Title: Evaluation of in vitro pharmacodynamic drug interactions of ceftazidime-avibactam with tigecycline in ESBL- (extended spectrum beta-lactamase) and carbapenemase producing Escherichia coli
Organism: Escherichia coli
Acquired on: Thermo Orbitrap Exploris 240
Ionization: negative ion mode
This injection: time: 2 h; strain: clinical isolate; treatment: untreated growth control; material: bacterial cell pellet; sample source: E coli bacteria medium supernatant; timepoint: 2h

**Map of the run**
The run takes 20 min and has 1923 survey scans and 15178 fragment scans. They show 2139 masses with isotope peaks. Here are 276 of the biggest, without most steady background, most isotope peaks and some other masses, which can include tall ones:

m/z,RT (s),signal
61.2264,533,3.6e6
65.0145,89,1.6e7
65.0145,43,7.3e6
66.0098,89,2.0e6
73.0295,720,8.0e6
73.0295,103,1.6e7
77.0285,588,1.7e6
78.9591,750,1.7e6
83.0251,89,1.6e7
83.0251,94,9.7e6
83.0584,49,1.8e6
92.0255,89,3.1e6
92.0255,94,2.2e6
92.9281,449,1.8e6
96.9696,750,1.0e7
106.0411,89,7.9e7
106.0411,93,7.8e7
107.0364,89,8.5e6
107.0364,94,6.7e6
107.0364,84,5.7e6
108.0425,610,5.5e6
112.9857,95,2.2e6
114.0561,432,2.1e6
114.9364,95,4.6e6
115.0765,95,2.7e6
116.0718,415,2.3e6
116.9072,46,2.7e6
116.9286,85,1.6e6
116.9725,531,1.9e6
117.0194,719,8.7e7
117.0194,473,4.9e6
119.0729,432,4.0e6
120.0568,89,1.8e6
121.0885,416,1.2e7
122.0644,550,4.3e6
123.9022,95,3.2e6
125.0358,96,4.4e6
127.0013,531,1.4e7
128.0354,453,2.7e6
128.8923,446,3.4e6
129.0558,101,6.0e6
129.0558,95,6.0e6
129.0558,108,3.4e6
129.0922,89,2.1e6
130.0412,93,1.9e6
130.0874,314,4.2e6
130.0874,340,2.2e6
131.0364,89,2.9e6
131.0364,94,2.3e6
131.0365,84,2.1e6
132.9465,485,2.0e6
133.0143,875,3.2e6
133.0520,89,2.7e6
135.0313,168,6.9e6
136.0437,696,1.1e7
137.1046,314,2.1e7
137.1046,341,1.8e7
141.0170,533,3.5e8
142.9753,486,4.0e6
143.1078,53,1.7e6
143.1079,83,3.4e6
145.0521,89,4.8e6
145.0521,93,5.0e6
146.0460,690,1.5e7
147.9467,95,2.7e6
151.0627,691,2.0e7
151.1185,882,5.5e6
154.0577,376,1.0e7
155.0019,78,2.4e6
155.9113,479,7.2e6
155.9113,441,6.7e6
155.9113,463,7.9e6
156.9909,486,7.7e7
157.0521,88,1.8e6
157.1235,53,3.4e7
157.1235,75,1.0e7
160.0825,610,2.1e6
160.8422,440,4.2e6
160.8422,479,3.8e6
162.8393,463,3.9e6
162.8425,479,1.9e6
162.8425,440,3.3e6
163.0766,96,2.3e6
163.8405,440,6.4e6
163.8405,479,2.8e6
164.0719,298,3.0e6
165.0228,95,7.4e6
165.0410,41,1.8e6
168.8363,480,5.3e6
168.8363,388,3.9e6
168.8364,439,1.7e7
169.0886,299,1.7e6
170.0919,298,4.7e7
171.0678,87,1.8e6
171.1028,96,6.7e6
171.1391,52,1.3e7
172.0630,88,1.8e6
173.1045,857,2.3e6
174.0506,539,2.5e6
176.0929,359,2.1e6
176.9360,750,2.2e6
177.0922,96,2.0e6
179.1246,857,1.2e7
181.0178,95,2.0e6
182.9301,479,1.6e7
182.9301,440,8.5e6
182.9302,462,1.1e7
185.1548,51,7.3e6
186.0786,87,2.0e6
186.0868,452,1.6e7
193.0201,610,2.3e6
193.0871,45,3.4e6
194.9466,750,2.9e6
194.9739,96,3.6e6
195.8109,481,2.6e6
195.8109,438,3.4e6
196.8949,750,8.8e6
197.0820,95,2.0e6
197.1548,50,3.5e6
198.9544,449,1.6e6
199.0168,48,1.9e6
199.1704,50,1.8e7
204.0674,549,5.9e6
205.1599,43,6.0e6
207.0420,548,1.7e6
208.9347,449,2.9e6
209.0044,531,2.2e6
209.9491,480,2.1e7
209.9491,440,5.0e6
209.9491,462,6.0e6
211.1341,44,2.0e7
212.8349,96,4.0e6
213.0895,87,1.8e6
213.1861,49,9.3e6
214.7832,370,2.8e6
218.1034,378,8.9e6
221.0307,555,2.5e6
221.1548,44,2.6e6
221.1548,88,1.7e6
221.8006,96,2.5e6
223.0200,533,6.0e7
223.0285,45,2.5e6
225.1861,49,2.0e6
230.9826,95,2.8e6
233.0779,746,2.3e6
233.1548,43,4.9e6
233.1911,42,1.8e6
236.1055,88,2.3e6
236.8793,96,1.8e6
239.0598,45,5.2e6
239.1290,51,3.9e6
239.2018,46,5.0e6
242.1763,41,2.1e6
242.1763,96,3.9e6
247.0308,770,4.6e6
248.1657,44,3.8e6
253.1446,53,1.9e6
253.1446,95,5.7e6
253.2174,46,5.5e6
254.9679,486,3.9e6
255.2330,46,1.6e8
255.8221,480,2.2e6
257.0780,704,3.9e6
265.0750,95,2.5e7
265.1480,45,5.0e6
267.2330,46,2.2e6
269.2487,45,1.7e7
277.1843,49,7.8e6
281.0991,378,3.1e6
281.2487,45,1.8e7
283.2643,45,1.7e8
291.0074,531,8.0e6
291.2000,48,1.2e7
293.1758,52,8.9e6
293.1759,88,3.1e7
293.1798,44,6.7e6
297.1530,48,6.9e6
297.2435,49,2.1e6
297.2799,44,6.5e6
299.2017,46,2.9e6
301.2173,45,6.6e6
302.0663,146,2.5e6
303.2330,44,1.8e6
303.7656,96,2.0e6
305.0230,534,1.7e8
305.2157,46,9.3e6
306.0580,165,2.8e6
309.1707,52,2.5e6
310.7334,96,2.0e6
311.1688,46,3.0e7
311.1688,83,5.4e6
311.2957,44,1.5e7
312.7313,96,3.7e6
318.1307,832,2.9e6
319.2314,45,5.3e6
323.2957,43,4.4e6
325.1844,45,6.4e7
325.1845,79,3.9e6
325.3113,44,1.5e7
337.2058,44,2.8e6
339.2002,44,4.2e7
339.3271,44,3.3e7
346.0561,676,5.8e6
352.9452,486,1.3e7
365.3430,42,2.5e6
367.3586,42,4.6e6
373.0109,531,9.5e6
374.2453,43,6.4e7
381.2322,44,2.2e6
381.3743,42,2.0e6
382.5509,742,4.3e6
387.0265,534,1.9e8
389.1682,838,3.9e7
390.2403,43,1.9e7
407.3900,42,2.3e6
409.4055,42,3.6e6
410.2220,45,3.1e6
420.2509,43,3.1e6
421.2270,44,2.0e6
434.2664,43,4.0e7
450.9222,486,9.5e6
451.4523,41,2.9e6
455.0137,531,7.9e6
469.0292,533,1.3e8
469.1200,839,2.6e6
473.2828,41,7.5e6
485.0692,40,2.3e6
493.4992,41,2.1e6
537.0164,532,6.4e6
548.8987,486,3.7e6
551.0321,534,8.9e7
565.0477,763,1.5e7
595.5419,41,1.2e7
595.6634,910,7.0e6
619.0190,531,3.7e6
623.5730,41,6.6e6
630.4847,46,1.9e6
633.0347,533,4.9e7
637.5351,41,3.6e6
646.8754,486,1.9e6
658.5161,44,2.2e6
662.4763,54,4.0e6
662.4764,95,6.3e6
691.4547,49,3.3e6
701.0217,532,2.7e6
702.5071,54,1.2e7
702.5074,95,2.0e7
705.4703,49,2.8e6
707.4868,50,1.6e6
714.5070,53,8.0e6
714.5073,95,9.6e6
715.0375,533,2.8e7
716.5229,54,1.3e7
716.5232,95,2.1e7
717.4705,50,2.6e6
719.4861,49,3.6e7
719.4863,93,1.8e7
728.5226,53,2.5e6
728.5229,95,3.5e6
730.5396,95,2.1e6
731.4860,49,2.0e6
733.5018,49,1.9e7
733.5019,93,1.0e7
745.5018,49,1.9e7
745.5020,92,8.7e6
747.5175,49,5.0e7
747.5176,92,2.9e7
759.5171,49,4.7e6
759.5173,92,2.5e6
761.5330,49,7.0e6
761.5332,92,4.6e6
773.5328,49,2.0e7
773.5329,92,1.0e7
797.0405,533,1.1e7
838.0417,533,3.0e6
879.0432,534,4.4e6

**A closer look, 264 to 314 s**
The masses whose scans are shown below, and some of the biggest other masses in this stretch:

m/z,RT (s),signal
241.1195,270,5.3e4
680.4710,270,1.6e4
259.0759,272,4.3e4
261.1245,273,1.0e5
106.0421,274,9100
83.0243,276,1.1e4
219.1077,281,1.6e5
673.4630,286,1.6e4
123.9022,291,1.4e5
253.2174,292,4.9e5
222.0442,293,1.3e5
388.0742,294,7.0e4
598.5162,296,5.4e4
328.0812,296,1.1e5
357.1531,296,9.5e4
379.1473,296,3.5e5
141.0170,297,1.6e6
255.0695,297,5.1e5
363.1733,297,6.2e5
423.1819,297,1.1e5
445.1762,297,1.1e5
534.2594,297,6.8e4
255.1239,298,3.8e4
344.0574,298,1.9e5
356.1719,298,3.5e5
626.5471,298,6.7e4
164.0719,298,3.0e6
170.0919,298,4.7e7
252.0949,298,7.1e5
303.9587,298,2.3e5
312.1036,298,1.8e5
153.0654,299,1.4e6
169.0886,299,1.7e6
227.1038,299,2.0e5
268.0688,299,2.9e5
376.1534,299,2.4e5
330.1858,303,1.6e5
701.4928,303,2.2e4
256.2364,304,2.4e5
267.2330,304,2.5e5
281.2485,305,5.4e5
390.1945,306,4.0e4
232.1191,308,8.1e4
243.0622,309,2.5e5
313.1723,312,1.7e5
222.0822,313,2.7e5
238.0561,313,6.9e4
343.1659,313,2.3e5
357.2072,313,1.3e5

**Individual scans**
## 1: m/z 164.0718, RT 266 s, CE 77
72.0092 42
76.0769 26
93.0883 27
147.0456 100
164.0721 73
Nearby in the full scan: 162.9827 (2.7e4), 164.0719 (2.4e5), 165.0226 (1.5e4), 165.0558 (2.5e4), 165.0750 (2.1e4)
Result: [M-H]- of C9H11NO2, probably Phenylalanine, NC(Cc1ccccc1)C(=O)O. Estimated probability 0.81. Likely class: Carboxylic acids and derivatives.
Peak formulas, by exact mass: 164.0721 precursor | 147.0456 C9H7O2- (loss of NH3) | 72.0092 C2H2NO2- (loss of C7H8)
Structure candidates for C9H11NO2 [M-H]-, most likely first: Phenylalanine, NC(Cc1ccccc1)C(=O)O, p=0.81 | other, p=0.19

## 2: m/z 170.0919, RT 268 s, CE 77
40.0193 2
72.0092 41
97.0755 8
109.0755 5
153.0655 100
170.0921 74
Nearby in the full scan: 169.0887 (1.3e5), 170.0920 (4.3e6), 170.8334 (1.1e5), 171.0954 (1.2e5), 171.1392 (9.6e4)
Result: Losses from the precursor: NH3 to 153.0655.

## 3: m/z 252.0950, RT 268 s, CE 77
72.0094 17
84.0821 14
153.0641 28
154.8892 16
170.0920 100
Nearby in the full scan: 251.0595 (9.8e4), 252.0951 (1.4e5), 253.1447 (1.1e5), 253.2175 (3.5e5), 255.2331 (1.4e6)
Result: Unknown.

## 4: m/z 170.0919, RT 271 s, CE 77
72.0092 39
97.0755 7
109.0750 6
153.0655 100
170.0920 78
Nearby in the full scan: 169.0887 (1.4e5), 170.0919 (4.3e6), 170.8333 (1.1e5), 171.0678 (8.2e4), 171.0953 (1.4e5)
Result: Losses from the precursor: NH3 to 153.0655.

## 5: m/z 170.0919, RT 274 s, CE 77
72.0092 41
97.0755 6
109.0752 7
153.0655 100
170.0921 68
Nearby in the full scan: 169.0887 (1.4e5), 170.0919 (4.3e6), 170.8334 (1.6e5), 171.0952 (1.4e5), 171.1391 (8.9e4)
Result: Losses from the precursor: NH3 to 153.0655.

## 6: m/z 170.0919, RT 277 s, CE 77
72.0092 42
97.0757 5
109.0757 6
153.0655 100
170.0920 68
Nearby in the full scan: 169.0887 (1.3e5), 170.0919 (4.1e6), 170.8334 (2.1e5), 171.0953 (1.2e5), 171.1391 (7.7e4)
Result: Losses from the precursor: NH3 to 153.0655.

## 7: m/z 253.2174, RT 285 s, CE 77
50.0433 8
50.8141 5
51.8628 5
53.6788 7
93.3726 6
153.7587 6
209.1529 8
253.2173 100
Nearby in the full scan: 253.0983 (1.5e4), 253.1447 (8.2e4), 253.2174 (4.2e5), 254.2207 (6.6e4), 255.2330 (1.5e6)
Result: Composition C16H29O2-; not identified further. A better scan would help confirm this.

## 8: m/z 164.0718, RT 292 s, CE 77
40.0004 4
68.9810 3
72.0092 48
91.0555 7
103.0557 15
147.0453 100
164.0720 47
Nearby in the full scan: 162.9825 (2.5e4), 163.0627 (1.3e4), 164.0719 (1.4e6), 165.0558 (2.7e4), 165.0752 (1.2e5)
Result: C9H11NO2, seen as [M-H]-; assigned to Phenylalanine, NC(Cc1ccccc1)C(=O)O. Estimated probability 0.97. Likely class: Carboxylic acids and derivatives.
Peak formulas, by exact mass: 164.0720 precursor | 147.0453 C9H7O2- (loss of NH3) | 103.0557 C8H7- (loss of CH3NO2) | 91.0555 C7H7- (piece *Cc1ccccc1) | 72.0092 C2H2NO2- (loss of C7H8)
Structure candidates for C9H11NO2 [M-H]-, most likely first: Phenylalanine, NC(Cc1ccccc1)C(=O)O, p=0.97 | other, p=0.03

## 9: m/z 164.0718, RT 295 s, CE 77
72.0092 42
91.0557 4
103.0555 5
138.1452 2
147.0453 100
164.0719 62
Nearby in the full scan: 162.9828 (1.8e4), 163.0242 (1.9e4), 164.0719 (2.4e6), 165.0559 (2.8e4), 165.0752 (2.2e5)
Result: C9H11NO2, seen as [M-H]-; assigned to Phenylalanine, NC(Cc1ccccc1)C(=O)O. Estimated probability 0.97. Likely class: Carboxylic acids and derivatives.
Peak formulas, by exact mass: 164.0719 precursor | 147.0453 C9H7O2- (loss of NH3) | 103.0555 C8H7- (loss of CH3NO2) | 91.0557 C7H7- (piece *Cc1ccccc1) | 72.0092 C2H2NO2- (loss of C7H8)
Structure candidates for C9H11NO2 [M-H]-, most likely first: Phenylalanine, NC(Cc1ccccc1)C(=O)O, p=0.97 | other, p=0.03

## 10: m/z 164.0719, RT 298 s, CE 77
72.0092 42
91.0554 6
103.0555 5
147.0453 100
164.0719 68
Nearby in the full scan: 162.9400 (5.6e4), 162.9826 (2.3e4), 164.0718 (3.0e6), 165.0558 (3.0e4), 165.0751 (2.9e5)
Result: C9H11NO2, seen as [M-H]-; assigned to Phenylalanine, NC(Cc1ccccc1)C(=O)O. Estimated probability 0.97. Likely class: Carboxylic acids and derivatives.
Peak formulas, by exact mass: 164.0719 precursor | 147.0453 C9H7O2- (loss of NH3) | 103.0555 C8H7- (loss of CH3NO2) | 91.0554 C7H7- (piece *Cc1ccccc1) | 72.0092 C2H2NO2- (loss of C7H8)
Structure candidates for C9H11NO2 [M-H]-, most likely first: Phenylalanine, NC(Cc1ccccc1)C(=O)O, p=0.97 | other, p=0.03

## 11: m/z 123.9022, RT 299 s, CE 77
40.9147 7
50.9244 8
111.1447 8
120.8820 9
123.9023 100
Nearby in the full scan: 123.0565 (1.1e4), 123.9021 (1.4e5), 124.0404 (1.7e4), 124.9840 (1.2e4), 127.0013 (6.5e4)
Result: Reads as inorganic or metal-containing ion. Estimated probability 0.65.

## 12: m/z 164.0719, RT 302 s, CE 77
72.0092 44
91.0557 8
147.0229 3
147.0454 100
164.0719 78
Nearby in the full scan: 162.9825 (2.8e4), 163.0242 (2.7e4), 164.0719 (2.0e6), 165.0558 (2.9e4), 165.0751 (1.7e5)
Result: C9H11NO2, seen as [M-H]-; assigned to Phenylalanine, NC(Cc1ccccc1)C(=O)O. Estimated probability 0.97. Likely class: Carboxylic acids and derivatives.
Peak formulas, by exact mass: 164.0719 precursor | 147.0454 C9H7O2- (loss of NH3) | 91.0557 C7H7- (piece *Cc1ccccc1) | 72.0092 C2H2NO2- (loss of C7H8)
Structure candidates for C9H11NO2 [M-H]-, most likely first: Phenylalanine, NC(Cc1ccccc1)C(=O)O, p=0.97 | other, p=0.03

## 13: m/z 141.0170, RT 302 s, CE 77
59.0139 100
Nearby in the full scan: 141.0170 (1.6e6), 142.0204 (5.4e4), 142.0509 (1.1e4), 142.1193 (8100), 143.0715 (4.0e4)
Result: Best ion formula, uncertain: C4H6NaO4-. This ion alone may not settle the call. Estimated probability 0.84.
Peak formulas, by exact mass: 59.0139 C2H3O2- (loss of C2H3NaO2)

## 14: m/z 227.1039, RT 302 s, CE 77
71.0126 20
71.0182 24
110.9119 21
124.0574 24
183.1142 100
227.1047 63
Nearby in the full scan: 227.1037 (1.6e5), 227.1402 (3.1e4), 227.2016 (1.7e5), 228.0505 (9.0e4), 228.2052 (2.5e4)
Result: C10H15N2O4-; most likely C10H16N2O4 as [M-H]-. No structure assigned. Estimated probability 0.81. The spectrum may be mixed.
Peak formulas, by exact mass: 227.1047 precursor | 183.1142 C9H15N2O2- (loss of CO2)
Structure candidates for C10H16N2O4 [M-H]-, most likely first: Pyroglutamylvaline, CC(C)C(NC(=O)C1CCC(=O)N1)C(=O)O, p=0.14 | 3-(3,6-dioxo-5-propan-2-ylpiperazin-2-yl)propanoic acid, CC(C)C1NC(=O)C(CCC(=O)O)NC1=O, p=0.06 | other, p=0.80

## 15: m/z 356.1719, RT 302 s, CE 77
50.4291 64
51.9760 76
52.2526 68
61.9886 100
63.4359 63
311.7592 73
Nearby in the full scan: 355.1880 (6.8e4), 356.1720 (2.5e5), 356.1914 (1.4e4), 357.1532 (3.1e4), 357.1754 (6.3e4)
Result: Best ion formula, uncertain: C17H26NO7-. A better scan would help confirm this. Some main peaks are unassigned, so the spectrum may be mixed.

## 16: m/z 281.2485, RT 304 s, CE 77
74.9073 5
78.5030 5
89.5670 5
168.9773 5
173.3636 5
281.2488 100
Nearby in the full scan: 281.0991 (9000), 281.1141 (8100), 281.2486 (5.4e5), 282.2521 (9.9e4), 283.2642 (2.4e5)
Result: Composition C18H33O2-; not identified further. A better scan would help confirm this.

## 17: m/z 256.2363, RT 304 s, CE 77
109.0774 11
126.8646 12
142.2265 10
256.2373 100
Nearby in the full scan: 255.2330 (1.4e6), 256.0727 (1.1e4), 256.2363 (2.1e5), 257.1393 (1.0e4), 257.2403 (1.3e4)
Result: Best ion formula, uncertain: C16H31O2-. The selected precursor is its M+1 isotope peak.

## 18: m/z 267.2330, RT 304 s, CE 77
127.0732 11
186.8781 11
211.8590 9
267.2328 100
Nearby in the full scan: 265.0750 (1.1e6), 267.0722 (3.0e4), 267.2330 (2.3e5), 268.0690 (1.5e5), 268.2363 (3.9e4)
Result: C17H31O2-; most likely C17H32O2 as [M-H]-. No structure assigned.

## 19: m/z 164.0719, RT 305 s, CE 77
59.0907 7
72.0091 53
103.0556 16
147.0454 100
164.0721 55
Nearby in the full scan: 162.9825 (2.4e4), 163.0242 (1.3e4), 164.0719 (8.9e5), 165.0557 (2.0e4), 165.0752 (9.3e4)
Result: C9H11NO2, seen as [M-H]-; assigned to Phenylalanine, NC(Cc1ccccc1)C(=O)O. Estimated probability 0.97. Likely class: Carboxylic acids and derivatives.
Peak formulas, by exact mass: 164.0721 precursor | 147.0454 C9H7O2- (loss of NH3) | 103.0556 C8H7- (loss of CH3NO2) | 72.0091 C2H2NO2- (loss of C7H8)
Structure candidates for C9H11NO2 [M-H]-, most likely first: Phenylalanine, NC(Cc1ccccc1)C(=O)O, p=0.97 | other, p=0.03

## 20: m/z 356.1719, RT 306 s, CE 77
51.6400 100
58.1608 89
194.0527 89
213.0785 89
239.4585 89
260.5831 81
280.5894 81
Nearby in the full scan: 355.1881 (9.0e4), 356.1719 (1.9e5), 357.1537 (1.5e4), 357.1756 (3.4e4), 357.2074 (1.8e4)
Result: Best ion formula, uncertain: C17H26NO7-. A better scan would help confirm this. Some main peaks are unassigned, so the spectrum may be mixed.

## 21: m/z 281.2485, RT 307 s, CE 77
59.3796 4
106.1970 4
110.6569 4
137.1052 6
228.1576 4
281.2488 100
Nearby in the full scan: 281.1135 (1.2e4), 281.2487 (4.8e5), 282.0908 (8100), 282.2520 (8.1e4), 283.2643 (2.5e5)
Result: Composition C18H33O2-; not identified further. A better scan would help confirm this.

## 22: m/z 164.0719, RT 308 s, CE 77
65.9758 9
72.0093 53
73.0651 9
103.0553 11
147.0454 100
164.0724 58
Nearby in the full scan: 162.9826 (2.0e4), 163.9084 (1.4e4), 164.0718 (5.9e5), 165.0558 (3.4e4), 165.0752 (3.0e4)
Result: C9H11NO2, seen as [M-H]-; assigned to Phenylalanine, NC(Cc1ccccc1)C(=O)O. Estimated probability 0.96. Likely class: Carboxylic acids and derivatives.
Peak formulas, by exact mass: 164.0724 precursor | 147.0454 C9H7O2- (loss of NH3) | 103.0553 C8H7- (loss of CH3NO2) | 72.0093 C2H2NO2- (loss of C7H8)
Structure candidates for C9H11NO2 [M-H]-, most likely first: Phenylalanine, NC(Cc1ccccc1)C(=O)O, p=0.96 | other, p=0.04

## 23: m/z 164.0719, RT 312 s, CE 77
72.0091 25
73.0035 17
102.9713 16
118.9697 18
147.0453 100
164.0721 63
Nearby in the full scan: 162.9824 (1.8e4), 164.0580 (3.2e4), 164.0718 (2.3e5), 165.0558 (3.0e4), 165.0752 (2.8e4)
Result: C9H10NO2-; most likely C9H11NO2 as [M-H]-. No structure assigned. Estimated probability 0.98.
Peak formulas, by exact mass: 164.0721 precursor | 147.0453 C9H7O2- (loss of NH3) | 72.0091 C2H2NO2- (loss of C7H8)
Structure candidates for C9H11NO2 [M-H]-, most likely first: Phenylalanine, NC(Cc1ccccc1)C(=O)O, p=0.45 | other, p=0.55

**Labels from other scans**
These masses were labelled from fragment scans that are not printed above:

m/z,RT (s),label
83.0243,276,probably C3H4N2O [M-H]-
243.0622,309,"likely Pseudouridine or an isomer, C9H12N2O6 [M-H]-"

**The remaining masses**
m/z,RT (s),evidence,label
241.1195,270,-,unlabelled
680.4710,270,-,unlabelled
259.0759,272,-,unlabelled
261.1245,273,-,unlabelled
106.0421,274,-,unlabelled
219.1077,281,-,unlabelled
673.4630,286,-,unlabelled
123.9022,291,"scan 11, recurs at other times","probably an inorganic or metal-containing ion (perhaps background, or a peak's tail)"
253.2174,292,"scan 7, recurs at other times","probably C16H29O2- (perhaps background, or a peak's tail)"
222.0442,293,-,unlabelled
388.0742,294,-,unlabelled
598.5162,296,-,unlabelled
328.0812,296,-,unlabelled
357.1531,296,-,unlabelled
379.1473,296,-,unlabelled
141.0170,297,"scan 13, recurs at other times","tentatively C4H6NaO4- (perhaps background, or a peak's tail)"
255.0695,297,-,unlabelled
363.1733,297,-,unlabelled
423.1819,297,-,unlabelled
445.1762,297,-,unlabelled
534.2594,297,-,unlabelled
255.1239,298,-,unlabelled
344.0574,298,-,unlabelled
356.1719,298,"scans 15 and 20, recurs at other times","tentatively C17H26NO7- (the spectrum may be mixed) (perhaps background, or a peak's tail)"
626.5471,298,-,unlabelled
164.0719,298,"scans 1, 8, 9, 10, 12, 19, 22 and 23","likely Phenylalanine, C9H11NO2 [M-H]-"
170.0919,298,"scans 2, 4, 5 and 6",unlabelled
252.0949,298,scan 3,unlabelled
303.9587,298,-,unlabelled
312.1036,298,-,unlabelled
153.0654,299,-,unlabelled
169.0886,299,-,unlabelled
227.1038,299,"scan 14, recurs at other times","probably C10H16N2O4 [M-H]- (the spectrum may be mixed) (perhaps background, or a peak's tail)"
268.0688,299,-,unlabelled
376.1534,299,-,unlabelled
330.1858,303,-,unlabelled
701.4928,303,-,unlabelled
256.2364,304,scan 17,perhaps an isotope peak of C16H31O2-
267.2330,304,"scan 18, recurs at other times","probably C17H32O2 [M-H]- (perhaps background, or a peak's tail)"
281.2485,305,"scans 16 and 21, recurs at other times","probably C18H33O2- (perhaps background, or a peak's tail)"
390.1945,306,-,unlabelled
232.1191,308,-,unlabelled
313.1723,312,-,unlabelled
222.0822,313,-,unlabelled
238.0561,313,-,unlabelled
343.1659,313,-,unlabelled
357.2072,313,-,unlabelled